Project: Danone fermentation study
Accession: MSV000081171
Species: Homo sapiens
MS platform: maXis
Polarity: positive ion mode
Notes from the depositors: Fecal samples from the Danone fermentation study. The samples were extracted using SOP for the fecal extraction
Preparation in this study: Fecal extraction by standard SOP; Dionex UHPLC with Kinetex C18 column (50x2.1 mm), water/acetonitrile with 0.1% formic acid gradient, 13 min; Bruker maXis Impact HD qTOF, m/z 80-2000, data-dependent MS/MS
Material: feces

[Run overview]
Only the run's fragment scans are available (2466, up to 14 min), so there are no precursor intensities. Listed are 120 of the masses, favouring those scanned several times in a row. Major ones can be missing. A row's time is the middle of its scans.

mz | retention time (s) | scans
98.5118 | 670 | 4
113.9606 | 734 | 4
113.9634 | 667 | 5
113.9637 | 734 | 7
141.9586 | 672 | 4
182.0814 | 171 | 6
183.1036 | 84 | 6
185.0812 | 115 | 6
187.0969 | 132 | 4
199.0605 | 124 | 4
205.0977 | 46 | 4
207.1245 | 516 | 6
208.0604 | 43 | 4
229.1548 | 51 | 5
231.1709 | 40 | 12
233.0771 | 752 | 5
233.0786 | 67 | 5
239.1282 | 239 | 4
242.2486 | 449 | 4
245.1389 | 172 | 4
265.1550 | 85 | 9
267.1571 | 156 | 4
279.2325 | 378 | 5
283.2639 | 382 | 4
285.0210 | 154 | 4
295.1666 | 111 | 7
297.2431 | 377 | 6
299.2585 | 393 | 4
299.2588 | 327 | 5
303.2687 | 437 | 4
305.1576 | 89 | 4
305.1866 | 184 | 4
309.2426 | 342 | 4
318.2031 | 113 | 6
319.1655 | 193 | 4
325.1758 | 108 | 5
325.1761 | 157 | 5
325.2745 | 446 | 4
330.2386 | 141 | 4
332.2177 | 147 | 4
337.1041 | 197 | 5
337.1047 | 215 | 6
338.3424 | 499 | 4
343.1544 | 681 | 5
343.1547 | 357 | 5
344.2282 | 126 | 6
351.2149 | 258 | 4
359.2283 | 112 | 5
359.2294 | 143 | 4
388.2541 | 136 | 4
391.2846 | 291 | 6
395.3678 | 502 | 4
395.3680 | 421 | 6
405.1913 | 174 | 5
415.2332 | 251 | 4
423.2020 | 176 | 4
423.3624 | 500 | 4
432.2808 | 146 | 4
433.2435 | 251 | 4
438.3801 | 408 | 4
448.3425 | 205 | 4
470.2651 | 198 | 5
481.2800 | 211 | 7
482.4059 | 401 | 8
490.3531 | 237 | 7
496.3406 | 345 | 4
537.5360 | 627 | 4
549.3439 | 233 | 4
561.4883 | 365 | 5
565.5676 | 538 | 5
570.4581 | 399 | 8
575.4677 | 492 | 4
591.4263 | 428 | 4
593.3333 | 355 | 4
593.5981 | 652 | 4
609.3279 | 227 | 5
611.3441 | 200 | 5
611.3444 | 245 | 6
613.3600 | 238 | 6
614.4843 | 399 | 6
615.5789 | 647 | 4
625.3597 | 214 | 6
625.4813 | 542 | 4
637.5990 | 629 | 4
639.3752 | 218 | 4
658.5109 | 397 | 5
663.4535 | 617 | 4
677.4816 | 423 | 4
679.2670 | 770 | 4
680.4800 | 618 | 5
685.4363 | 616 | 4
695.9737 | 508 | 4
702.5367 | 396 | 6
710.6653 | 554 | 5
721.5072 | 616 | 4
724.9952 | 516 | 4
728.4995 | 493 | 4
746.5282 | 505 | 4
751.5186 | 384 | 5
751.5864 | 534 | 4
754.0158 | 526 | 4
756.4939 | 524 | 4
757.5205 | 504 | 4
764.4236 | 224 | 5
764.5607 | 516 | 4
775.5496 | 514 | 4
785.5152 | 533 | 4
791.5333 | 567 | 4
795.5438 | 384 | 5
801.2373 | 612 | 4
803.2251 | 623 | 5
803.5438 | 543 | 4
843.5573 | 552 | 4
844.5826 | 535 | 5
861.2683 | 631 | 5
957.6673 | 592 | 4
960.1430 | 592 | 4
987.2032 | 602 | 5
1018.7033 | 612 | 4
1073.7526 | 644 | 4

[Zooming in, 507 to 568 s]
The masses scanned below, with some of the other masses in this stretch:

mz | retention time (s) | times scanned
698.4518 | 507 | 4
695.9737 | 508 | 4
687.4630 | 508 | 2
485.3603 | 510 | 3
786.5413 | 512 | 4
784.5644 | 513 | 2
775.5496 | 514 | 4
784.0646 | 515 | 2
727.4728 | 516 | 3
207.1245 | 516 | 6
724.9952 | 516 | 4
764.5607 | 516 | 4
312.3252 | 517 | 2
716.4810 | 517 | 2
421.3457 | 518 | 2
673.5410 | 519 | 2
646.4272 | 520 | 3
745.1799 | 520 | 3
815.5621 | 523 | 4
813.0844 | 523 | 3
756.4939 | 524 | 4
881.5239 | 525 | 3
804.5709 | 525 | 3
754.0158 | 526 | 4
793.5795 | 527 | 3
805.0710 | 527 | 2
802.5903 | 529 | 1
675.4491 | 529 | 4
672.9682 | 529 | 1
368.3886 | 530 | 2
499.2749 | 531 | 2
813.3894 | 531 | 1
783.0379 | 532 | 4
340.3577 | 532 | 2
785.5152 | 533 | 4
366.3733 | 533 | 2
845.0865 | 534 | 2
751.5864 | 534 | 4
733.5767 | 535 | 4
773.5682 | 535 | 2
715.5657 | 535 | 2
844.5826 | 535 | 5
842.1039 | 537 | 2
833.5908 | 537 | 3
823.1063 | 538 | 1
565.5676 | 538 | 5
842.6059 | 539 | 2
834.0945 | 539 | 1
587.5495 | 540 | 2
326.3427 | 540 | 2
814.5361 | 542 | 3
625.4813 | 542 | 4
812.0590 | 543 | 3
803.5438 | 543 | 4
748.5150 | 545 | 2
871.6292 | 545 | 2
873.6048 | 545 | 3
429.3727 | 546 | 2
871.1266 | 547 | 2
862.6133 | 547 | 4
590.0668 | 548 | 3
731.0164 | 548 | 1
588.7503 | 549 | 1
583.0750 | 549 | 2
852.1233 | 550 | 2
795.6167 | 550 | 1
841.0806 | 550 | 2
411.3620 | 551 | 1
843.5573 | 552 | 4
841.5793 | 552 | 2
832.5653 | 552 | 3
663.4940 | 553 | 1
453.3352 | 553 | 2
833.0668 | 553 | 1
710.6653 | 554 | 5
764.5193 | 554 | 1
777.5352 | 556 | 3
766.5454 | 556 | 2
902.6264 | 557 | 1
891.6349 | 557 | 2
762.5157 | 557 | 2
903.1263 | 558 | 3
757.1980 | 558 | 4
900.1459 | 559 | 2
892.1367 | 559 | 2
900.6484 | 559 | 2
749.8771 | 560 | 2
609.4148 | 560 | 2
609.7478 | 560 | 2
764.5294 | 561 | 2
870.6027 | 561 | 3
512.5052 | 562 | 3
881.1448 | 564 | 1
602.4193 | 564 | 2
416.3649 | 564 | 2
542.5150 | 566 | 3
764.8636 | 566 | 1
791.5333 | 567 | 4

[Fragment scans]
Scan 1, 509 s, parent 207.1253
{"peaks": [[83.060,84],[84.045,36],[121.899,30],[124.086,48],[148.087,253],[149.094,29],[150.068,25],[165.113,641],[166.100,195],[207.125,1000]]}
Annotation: Ion formula C10H15N4O+; adduct and structure open.
Annotated peaks:
83.060: C4H7N2+ loss of C6H8N2O
84.045: C4H6NO+ loss of C6H9N3
124.086: C6H10N3+ loss of C4H5NO
148.087: C8H10N3+ loss of C2H5NO
165.113: C8H13N4+ loss of C2H2O
207.125: C10H15N4O+ (precursor)

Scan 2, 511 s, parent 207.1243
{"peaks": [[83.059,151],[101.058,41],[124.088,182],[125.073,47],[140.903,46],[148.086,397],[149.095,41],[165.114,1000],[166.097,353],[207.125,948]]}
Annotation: Ion formula C10H15N4O+; adduct and structure open.
Annotated peaks:
148.086: C8H10N3+ loss of C2H5NO
165.114: C8H13N4+ loss of C2H2O
166.097: C8H12N3O+ loss of C2H3N
207.125: C10H15N4O+ (precursor)

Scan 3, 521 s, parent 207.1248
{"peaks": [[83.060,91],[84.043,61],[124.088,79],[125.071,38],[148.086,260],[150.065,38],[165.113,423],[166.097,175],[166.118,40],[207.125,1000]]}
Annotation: Ion formula C10H15N4O+; adduct and structure open.
Annotated peaks:
83.060: C4H7N2+ loss of C6H8N2O
125.071: C6H9N2O+ loss of C4H6N2
148.086: C8H10N3+ loss of C2H5NO
165.113: C8H13N4+ loss of C2H2O
166.097: C8H12N3O+ loss of C2H3N
207.125: C10H15N4O+ (precursor)

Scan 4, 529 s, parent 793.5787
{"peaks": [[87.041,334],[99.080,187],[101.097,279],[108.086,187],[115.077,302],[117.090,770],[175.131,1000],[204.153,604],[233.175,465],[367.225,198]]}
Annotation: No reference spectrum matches. No formula scored well. Small ions: 101.097 C6H13O+.

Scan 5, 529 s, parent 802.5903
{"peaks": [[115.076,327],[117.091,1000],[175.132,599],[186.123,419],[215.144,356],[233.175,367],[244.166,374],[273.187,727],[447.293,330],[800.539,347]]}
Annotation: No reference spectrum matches. No formula scored well. Small ions: 117.091 C6H13O2+.

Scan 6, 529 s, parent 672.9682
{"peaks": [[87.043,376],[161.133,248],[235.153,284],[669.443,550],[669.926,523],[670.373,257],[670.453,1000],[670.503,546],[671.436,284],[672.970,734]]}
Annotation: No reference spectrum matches. No formula scored well. Small ions: 161.133 C12H17+, 87.043 C4H7O2+.

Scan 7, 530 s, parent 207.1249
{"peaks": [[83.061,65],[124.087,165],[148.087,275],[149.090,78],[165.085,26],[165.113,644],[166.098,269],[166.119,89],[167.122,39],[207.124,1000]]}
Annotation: Ion formula C10H15N4O+; adduct and structure open.
Annotated peaks:
83.061: C4H7N2+ loss of C6H8N2O
124.087: C6H10N3+ loss of C4H5NO
148.087: C8H10N3+ loss of C2H5NO
165.113: C8H13N4+ loss of C2H2O
166.098: C8H12N3O+ loss of C2H3N
207.124: C10H15N4O+ (precursor)

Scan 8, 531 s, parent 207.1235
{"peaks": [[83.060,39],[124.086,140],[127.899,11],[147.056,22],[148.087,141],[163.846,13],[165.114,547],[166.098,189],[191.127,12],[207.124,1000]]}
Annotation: Ion formula C10H15N4O+; adduct and structure open.

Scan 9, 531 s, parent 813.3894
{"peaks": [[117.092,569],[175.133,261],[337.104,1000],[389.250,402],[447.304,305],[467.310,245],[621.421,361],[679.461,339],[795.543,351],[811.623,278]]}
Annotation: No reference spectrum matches. No formula scored well.

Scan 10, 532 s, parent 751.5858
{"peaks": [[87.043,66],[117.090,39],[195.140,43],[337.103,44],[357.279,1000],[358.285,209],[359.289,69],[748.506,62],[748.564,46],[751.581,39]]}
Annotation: Ion C48H79O6+, likely [M+H]+ of C48H78O6; structure open. Class: Steroids and steroid derivatives.
Annotated peaks:
357.279: C24H37O2+
751.581: C48H79O6+ (precursor)
Structure candidates for C48H78O6 [M+H]+, most likely first:
0.19 CC(CCC(=O)O)C1CCC2C3CCC4CC(OC(=O)CCC(C)C5CCC6C7C(O)CC8CC(O)CCC8(C)C7CCC56C)CCC4(C)C3CCC12C
0.03 CC(CCC(=O)OC1CCC2(C)C(CCC3C2CC(O)C2(C)C(C(C)CCC(=O)O)CCC32)C1)C1CCC2C3CCC4CC(O)CCC4(C)C3CCC12C
0.78 not listed

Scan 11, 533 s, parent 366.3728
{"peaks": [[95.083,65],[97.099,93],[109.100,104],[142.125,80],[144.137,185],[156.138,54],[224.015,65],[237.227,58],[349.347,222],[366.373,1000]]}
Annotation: Ion formula probably C24H48NO+.

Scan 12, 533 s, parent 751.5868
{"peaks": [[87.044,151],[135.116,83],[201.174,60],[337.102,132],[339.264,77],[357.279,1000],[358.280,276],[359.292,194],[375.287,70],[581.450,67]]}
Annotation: Ion C48H79O6+, likely [M+H]+ of C48H78O6; structure open. Class: Steroids and steroid derivatives.
Annotated peaks:
87.044: C4H7O2+
135.116: C10H15+
357.279: C24H37O2+
Structure candidates for C48H78O6 [M+H]+, most likely first:
0.25 CC(CCC(=O)O)C1CCC2C3CCC4CC(OC(=O)CCC(C)C5CCC6C7C(O)CC8CC(O)CCC8(C)C7CCC56C)CCC4(C)C3CCC12C
0.05 CC(CCC(=O)OC1CCC2(C)C(CCC3C2CC(O)C2(C)C(C(C)CCC(=O)O)CCC32)C1)C1CCC2C3CCC4CC(O)CCC4(C)C3CCC12C
0.03 CC(CCC(=O)O)C1CCC2C3CCC4CC(OC(=O)CCC(C)C5CCC6C7CC(O)C8CC(O)CCC8(C)C7CCC56C)CCC4(C)C3CCC12C
0.03 CC(CCC(=O)O)C1CCC2C3CCC4CC(OC(=O)CCC(C)C5CCC6C7CCC8CC(O)CCC8(C)C7CC(O)C56C)CCC4(C)C3CCC12C
0.64 not listed

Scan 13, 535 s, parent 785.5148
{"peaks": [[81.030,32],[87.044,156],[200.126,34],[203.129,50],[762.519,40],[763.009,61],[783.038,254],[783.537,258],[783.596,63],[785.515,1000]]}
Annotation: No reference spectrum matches. No formula scored well. Small ions: 87.044 C4H7O2+.

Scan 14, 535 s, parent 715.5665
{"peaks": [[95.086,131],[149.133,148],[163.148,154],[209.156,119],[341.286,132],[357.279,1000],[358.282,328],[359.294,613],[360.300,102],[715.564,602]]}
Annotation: Appears at about the same time as scan 10, and the two masses fit one molecule, C48H78O6, as [M+H]+ there and [M+H-2H2O]+ here. That would make the ion C48H75O4+.
Annotated peaks:
95.086: C7H11+
149.133: C11H17+
163.148: C12H19+
357.279: C24H37O2+
359.294: C24H39O2+
715.564: C48H75O4+ (precursor)

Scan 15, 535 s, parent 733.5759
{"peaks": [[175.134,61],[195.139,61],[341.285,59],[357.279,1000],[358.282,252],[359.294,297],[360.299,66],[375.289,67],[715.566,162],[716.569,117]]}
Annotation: Comes out with scan 10, and the two masses fit one molecule, C48H78O6, as [M+H]+ there and [M+H-H2O]+ here. The ion is then C48H77O5+.
Annotated peaks:
195.139: C12H19O2+
341.285: C24H37O+
357.279: C24H37O2+
359.294: C24H39O2+
375.289: C24H39O3+
715.566: C48H75O4+ loss of H2O
Structure candidates for C48H76O5 [M+H]+, most likely first:
0.11 CCC=CCC=CCC=CCC=CCC=CCCCCCCCC(=O)OC1CCC2(C)C(CCC3C2CC(O)C2(C)C(C(C)CCC(=O)O)CCC32)C1
0.89 not listed

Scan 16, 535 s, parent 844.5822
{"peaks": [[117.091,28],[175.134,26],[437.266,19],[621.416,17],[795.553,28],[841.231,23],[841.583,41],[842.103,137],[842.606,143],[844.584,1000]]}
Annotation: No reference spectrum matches. No formula scored well. Small ions: 117.091 C6H13O2+.

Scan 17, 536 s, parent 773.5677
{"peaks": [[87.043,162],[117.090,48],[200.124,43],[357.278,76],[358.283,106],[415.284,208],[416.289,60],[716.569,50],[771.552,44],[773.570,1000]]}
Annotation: Comes out with scan 10, and the two masses fit one molecule, C48H78O6, as [M+H]+ there and [M+Na]+ here. The ion is then C48H78NaO6+.

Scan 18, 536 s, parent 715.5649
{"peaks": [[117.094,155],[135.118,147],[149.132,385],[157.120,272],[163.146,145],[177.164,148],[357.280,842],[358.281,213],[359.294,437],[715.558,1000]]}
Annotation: Comes out with scan 10, and together they fit one molecule, C48H78O6, as [M+H]+ there and [M+H-2H2O]+ here. Going by this scan only: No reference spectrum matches. No formula scored well. Small ions: 149.132 C11H17+.

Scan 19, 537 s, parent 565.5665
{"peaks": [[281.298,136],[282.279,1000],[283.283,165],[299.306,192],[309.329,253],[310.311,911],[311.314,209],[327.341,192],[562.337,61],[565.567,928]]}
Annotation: Likely N-[2-(hexadecanoylamino)ethyl]octadecanamide, CCCCCCCCCCCCCCCCCC(=O)NCCNC(=O)CCCCCCCCCCCCCCC or a close isomer (C36H72N2O2, [M+H]+). This scan alone may not settle the call.
Annotated peaks:
282.279: C18H36NO+
299.306: C18H39N2O+
310.311: C20H40NO+
565.567: C36H73N2O2+ (precursor)

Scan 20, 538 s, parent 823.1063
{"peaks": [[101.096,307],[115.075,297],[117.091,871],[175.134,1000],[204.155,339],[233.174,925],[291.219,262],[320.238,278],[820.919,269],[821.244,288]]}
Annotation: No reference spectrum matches. No formula scored well. Small ions: 117.091 C6H13O2+, 115.075 C6H11O2+, 101.096 C6H13O+.

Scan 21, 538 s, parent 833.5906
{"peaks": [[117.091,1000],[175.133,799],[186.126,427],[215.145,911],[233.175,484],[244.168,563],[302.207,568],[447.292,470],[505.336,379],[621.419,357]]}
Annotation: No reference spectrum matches. No formula scored well.

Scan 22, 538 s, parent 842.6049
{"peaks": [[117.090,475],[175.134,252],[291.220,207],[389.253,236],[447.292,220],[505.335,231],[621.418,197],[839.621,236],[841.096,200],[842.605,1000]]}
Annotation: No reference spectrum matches. No formula scored well.

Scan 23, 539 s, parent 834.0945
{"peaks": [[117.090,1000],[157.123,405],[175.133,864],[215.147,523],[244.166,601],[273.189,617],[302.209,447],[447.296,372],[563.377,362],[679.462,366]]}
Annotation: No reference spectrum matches. No formula scored well. Small ions: 157.123 C9H17O2+.

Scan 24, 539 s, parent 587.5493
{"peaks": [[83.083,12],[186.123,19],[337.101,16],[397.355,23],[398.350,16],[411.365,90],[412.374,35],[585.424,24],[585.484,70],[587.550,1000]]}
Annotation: Appears at about the same time as scan 19, and together they fit one molecule, C36H72N2O2, as [M+H]+ there and [M+Na]+ here. The ion is then C36H72N2NaO2+.

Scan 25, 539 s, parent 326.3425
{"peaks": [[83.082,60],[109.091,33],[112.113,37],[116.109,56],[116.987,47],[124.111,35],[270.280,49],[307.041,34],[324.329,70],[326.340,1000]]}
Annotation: Ion formula probably C21H44NO+. This scan alone may not settle the call.

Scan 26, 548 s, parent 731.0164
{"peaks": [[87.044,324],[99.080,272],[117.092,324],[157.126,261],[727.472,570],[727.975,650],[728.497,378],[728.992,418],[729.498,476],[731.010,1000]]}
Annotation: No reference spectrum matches. No formula scored well. Small ions: 99.080 C6H11O+, 87.044 C4H7O2+.

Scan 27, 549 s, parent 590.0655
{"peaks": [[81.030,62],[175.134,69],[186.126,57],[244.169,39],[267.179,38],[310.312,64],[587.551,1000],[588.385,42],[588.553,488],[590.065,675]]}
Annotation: Likely inorganic or metal-containing ion. This scan alone may not settle the call.

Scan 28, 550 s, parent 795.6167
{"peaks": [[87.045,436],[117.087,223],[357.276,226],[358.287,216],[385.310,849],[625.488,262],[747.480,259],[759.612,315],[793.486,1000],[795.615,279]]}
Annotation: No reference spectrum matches. No formula scored well.

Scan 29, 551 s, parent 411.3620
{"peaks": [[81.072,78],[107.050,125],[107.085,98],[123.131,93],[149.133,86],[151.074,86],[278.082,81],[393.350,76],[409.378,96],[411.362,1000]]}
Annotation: Ion formula probably C29H47O+.

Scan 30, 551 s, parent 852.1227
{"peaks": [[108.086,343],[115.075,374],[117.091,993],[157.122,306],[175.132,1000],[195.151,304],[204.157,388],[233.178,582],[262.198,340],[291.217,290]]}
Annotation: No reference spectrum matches. No formula scored well. Small ions: 157.122 C9H17O2+, 117.091 C6H13O2+.

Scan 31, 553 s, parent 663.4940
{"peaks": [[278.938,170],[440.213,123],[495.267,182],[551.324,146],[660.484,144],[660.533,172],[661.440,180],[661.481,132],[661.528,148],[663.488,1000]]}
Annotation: Ion formula probably C36H68N2NaO7+. This scan alone may not settle the call.

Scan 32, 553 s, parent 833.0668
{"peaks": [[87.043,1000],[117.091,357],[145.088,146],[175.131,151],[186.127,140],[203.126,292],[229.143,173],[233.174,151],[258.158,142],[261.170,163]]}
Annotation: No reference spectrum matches. No formula scored well. Small ions: 117.091 C6H13O2+.

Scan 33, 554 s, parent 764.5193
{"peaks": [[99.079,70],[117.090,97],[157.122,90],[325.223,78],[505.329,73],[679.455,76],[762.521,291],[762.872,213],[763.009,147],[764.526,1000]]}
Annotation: Ion formula probably C43H75NO8P+. This scan alone may not settle the call.

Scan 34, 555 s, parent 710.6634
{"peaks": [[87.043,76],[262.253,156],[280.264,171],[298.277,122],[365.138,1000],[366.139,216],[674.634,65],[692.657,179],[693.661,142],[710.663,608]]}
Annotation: Ion formula C44H88NO5+; adduct and structure open.

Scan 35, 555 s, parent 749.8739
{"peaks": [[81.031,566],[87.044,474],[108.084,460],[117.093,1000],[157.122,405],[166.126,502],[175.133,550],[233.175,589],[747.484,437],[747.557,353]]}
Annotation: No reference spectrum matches. No formula scored well. Small ions: 87.044 C4H7O2+.

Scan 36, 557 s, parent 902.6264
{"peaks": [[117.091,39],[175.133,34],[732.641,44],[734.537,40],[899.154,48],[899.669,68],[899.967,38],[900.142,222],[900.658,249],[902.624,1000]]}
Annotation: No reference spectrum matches. No formula scored well. Small ions: 117.091 C6H13O2+.

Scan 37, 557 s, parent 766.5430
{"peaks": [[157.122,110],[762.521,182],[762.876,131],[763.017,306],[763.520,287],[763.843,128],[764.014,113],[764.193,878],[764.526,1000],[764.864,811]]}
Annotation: Ion formula probably C43H77NO8P+. This scan alone may not settle the call. Some main peaks are unassigned, so the spectrum may be mixed.

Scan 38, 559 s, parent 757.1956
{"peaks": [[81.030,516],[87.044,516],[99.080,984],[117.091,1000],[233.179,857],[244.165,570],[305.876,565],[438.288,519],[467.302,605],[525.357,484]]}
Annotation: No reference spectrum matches. No formula scored well. Small ions: 117.091 C6H13O2+, 87.044 C4H7O2+.

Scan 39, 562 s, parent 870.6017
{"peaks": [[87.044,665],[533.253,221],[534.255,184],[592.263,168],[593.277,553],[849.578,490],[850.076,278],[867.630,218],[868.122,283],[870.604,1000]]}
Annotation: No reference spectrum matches. No formula scored well. Small ions: 87.044 C4H7O2+.

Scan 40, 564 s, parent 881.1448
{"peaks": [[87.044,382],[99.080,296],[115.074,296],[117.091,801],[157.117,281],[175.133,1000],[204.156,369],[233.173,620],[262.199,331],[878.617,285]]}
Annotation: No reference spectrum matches. No formula scored well. Small ions: 99.080 C6H11O+, 87.044 C4H7O2+.

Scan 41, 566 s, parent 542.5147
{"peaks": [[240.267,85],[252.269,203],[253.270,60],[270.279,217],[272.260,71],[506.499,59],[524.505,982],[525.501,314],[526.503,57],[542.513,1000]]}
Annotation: A weak lead: Cer 33:0;O3, C33H67NO4, [M+H]+. This scan alone may not settle the call.
Annotated peaks:
252.269: C17H34N+
270.279: C17H36NO+
524.505: C33H66NO3+ loss of H2O
542.513: C33H68NO4+ (precursor)

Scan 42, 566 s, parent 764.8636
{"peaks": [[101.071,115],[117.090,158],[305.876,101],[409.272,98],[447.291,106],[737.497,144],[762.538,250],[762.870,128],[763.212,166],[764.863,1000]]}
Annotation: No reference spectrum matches. No formula scored well. Small ions: 101.071 C4H9N2O+.

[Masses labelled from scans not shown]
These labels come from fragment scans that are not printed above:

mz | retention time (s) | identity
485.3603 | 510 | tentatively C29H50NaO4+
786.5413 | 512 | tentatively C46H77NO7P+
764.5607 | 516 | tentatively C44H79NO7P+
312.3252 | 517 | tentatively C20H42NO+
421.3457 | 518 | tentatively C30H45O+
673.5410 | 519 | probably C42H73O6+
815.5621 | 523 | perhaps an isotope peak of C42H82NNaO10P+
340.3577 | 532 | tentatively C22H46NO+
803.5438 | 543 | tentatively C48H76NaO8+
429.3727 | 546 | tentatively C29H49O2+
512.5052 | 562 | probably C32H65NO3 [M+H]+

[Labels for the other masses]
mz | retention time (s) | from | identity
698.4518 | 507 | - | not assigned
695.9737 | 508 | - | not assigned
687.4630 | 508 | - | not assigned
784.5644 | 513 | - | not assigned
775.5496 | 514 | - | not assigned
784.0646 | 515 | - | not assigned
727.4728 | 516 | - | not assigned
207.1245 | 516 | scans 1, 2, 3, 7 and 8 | C10H15N4O+
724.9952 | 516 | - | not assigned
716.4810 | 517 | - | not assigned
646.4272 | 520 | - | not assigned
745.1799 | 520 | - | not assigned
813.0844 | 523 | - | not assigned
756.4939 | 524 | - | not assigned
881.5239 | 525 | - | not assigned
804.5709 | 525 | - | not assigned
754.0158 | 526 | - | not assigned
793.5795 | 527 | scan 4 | not assigned
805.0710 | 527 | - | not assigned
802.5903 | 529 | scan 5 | not assigned
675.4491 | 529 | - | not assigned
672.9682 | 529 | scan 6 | not assigned
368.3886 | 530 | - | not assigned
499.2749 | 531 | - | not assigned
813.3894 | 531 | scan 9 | not assigned
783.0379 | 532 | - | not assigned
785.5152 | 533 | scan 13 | not assigned
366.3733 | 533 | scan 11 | tentatively C24H48NO+
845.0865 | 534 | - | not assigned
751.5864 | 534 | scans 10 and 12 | probably C48H78O6 [M+H]+
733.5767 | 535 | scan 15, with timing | probably [M+H-H2O]+ of the molecule that gives 751.5864 (C48H78O6)
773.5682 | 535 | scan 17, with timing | probably [M+Na]+ of the molecule that gives 751.5864 (C48H78O6)
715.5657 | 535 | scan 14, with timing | probably [M+H-2H2O]+ of the molecule that gives 751.5864 (C48H78O6)
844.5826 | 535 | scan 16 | not assigned
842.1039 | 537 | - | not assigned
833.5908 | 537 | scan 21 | not assigned
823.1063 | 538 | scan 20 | not assigned
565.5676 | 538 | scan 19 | likely N-[2-(hexadecanoylamino)ethyl]octadecanamide or an isomer, C36H72N2O2 [M+H]+, usually a lab contaminant
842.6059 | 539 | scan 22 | not assigned
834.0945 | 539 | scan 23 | not assigned
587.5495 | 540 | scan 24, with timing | probably [M+Na]+ of the molecule that gives 565.5676 (likely N-[2-(hexadecanoylamino)ethyl]octadecanamide or an isomer), usually a lab contaminant
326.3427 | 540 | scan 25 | tentatively C21H44NO+
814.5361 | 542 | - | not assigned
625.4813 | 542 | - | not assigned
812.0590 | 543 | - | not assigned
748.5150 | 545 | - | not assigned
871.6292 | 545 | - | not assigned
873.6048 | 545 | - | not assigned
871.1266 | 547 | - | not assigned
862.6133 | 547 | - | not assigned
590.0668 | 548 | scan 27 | probably an inorganic or metal-containing ion
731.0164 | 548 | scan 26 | not assigned
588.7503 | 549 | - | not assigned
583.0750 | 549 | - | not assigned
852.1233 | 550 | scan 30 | not assigned
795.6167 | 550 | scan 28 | not assigned
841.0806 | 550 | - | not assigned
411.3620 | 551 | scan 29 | tentatively C29H47O+
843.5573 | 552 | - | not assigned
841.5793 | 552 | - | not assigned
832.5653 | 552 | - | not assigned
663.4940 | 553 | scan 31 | tentatively C36H68N2NaO7+
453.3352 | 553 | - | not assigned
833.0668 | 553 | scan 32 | not assigned
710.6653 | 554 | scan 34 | probably C44H88NO5+
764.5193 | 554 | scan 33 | tentatively C43H75NO8P+
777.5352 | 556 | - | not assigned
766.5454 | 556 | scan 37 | tentatively C43H77NO8P+ (the spectrum may be mixed)
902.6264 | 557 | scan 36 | not assigned
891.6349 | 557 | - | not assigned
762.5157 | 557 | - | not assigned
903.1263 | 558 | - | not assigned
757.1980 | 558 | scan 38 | not assigned
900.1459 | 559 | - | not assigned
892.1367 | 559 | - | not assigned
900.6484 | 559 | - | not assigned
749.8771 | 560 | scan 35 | not assigned
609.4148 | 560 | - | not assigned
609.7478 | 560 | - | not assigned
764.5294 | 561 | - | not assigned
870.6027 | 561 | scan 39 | not assigned
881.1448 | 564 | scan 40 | not assigned
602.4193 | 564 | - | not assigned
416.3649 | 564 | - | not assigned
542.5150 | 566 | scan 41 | tentatively Cer 33:0;O3, C33H67NO4 [M+H]+
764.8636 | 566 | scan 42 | not assigned
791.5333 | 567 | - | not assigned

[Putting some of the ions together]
- At 534 s, 4 masses probably come from one molecule, C48H78O6: 751.5864 [M+H]+, 773.5682 [M+Na]+, 733.5767 [M+H-H2O]+ and 715.5657 [M+H-2H2O]+.
- At 538 s, 2 masses probably come from one molecule, likely N-[2-(hexadecanoylamino)ethyl]octadecanamide or an isomer (C36H72N2O2), usually a lab contaminant: 565.5676 [M+H]+ and 587.5495 [M+Na]+.